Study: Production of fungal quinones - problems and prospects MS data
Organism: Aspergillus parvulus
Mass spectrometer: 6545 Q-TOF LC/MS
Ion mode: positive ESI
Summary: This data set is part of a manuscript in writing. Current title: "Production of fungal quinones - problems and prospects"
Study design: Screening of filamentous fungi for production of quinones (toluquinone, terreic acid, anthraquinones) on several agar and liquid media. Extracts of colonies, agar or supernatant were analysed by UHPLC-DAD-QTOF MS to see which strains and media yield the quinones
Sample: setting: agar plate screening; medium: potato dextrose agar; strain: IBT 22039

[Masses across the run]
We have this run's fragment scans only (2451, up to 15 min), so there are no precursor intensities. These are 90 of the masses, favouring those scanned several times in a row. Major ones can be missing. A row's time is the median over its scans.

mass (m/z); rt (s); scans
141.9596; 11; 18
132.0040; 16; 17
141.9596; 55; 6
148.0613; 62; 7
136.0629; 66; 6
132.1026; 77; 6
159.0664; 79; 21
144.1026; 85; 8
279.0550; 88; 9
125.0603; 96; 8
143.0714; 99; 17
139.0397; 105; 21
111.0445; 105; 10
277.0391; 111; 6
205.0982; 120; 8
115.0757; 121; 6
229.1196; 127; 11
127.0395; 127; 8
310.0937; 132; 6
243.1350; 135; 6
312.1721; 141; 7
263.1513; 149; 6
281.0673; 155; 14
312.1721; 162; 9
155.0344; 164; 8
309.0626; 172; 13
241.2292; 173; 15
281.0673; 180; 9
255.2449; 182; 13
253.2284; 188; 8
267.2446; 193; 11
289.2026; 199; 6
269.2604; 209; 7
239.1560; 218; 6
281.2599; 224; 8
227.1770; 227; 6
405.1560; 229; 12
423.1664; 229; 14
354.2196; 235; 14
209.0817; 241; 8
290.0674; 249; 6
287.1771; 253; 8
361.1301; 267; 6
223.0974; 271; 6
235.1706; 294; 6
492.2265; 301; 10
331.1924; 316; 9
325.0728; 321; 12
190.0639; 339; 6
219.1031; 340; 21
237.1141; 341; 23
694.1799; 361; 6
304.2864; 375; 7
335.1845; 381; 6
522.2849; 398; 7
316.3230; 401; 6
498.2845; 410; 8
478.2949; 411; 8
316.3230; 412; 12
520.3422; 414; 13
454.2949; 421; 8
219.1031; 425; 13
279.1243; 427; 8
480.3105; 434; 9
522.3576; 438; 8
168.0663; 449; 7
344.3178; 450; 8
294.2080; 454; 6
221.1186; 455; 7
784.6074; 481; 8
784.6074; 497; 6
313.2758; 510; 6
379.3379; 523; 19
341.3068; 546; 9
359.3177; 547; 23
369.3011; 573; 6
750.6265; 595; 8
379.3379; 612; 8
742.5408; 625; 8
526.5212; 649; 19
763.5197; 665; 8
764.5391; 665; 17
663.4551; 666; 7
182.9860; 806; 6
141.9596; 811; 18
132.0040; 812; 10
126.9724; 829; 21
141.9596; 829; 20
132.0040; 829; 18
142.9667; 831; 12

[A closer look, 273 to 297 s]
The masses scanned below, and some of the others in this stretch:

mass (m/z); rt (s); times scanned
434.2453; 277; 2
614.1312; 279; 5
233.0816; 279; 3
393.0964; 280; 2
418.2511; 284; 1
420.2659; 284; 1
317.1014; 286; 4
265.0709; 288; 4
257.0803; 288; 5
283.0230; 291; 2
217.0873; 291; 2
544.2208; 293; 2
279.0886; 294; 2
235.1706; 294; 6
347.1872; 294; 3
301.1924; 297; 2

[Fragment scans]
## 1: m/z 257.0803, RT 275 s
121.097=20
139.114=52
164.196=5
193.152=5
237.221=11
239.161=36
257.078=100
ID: Ion formula C13H14NaO4+; adduct and structure open. This ion alone may not settle the call.

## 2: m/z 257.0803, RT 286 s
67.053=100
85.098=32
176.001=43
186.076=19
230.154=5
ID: C13H14NaO4+; most likely C13H14O4 as [M+Na]+. No structure assigned. This ion alone may not settle the call.
Peaks: 67.053 C5H7+

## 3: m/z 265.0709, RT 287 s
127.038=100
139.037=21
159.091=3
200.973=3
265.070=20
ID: Formula candidates: C13H13O6+ 0.28.

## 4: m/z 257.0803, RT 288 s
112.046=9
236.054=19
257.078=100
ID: Tentative composition C13H14NaO4+. A better scan would help confirm this.

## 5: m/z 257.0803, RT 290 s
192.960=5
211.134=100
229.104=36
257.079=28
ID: Tentative composition C13H14NaO4+. A better scan would help confirm this.

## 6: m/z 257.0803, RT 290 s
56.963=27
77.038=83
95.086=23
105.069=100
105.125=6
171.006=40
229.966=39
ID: Ion formula C13H14NaO4+; adduct and structure open. This ion alone may not settle the call.
Peaks: 105.069 C8H9+; 77.038 C6H5+

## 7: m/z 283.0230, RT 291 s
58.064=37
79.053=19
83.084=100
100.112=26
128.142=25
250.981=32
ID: Low-mass fragments fit 79.053 C6H7+, 58.064 C3H8N+.

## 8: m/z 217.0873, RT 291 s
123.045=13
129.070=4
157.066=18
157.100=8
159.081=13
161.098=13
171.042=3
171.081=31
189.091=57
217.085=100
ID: Tentative composition C13H13O3+. A better scan would help confirm this.

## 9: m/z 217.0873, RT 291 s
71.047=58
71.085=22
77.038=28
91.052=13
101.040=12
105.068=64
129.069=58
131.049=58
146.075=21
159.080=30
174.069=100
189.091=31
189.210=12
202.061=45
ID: Tentative composition C13H13O3+.

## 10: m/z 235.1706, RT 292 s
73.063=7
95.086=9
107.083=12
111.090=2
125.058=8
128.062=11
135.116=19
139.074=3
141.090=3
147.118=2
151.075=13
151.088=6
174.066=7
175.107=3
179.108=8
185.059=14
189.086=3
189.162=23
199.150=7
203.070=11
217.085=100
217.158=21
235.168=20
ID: C15H23O2+; most likely C15H22O2 as [M+H]+. No structure assigned. Some main peaks are unassigned, so the spectrum may be mixed.

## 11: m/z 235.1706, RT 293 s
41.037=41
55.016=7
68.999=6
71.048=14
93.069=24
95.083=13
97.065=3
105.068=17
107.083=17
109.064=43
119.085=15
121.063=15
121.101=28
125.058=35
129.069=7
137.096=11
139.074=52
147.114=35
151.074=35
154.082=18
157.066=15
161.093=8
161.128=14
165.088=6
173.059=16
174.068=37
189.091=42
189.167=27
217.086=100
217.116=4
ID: Ion formula C15H23O2+; adduct and structure open. Some main peaks are unassigned, so the spectrum may be mixed.

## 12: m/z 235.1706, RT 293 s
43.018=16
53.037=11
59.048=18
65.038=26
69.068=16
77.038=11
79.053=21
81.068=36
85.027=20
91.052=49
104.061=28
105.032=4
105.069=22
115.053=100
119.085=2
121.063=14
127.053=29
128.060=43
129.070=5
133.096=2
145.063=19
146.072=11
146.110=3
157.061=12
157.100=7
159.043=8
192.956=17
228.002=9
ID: Ion formula C15H23O2+; adduct and structure open.
Peaks: 157.100 C12H13+; 146.072 C10H10O+•; 128.060 C10H8+•; 127.053 C10H7+; 121.063 C8H9O+; 115.053 C9H7+; 105.069 C8H9+; 104.061 C8H8+•; 79.053 C6H7+; 77.038 C6H5+; 65.038 C5H5+; 59.048 C3H7O+; 53.037 C4H5+; 43.018 C2H3O+

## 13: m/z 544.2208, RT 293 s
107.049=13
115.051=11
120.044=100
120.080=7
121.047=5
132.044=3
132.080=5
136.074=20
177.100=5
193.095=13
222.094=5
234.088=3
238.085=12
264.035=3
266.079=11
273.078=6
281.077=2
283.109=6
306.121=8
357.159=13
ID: Low-mass fragments fit 132.080 C9H10N+, 120.080 C8H10N+, 107.049 C7H7O+.

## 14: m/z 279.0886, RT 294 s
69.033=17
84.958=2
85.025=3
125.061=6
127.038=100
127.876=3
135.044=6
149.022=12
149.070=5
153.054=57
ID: C14H15O6+; most likely C14H14O6 as [M+H]+. No structure assigned.
Peaks: 153.054 C8H9O3+; 149.022 C8H5O3+; 135.044 C8H7O2+; 127.038 C6H7O3+; 69.033 C4H5O+
Ranked candidates for C14H14O6 [M+H]+: Cc1cc(O)c(C(C)c2c(O)cc(C)oc2=O)c(=O)o1 0.21; Cc1cc(OCCOc2cc(C)oc(=O)c2)cc(=O)o1 0.03; something else 0.76

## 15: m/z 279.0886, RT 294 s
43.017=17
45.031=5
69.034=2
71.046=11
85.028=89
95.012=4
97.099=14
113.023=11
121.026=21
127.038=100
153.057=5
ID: C14H15O6+; most likely C14H14O6 as [M+H]+. No structure assigned. A better scan would help confirm this.
Peaks: 127.038 C6H7O3+; 113.023 C5H5O3+; 85.028 C4H5O2+; 43.017 C2H3O+
Ranked candidates for C14H14O6 [M+H]+: CC=CC=CC=CC(O)=C1C(=O)OC(CC(=O)O)C1=O (in silico) 0.10; something else 0.90

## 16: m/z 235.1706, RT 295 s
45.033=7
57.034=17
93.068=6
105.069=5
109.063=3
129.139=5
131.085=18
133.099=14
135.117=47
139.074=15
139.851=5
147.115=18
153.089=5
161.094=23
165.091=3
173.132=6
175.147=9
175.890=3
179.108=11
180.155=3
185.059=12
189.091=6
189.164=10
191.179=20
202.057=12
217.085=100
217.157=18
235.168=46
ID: Ion formula C15H23O2+; adduct and structure open.
Peaks: 235.168 precursor; 217.157 C15H21O+; 191.179 C14H23+; 175.147 C13H19+; 173.132 C13H17+; 161.094 C11H13O+; 147.115 C11H15+; 139.074 C8H11O2+; 135.117 C10H15+; 133.099 C10H13+; 131.085 C10H11+; 105.069 C8H9+; 93.068 C7H9+; 57.034 C3H5O+; 45.033 C2H5O+

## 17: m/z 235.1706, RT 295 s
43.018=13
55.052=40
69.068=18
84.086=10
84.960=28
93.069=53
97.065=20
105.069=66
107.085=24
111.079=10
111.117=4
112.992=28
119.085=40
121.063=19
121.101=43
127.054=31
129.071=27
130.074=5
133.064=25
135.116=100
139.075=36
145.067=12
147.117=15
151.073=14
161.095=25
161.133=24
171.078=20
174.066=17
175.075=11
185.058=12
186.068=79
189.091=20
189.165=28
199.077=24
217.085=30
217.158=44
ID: Ion formula C15H23O2+; adduct and structure open.

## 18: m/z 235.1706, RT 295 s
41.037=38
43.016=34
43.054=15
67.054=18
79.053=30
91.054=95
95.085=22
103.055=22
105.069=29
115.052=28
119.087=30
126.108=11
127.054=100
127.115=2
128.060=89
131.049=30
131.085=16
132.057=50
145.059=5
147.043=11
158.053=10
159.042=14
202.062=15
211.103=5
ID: Ion formula C15H23O2+; adduct and structure open.
Peaks: 132.057 C9H8O+•; 131.085 C10H11+; 128.060 C10H8+•; 105.069 C8H9+; 95.085 C7H11+; 91.054 C7H7+; 79.053 C6H7+; 67.054 C5H7+; 43.054 C3H7+

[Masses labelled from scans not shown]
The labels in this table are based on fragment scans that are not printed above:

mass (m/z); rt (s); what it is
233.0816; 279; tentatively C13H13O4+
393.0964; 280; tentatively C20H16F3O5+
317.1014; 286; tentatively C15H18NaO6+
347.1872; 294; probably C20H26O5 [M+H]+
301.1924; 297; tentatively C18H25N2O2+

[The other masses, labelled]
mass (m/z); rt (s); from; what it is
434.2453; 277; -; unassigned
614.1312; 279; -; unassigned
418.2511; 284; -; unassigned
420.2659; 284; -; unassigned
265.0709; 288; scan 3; unassigned
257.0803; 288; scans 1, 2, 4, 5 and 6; probably C13H14O4 [M+Na]+
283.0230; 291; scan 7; unassigned
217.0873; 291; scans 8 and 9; tentatively C13H13O3+
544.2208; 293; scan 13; unassigned
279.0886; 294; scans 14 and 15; probably C14H14O6 [M+H]+
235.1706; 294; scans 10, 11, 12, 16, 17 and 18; probably C15H22O2 [M+H]+ (the spectrum may be mixed)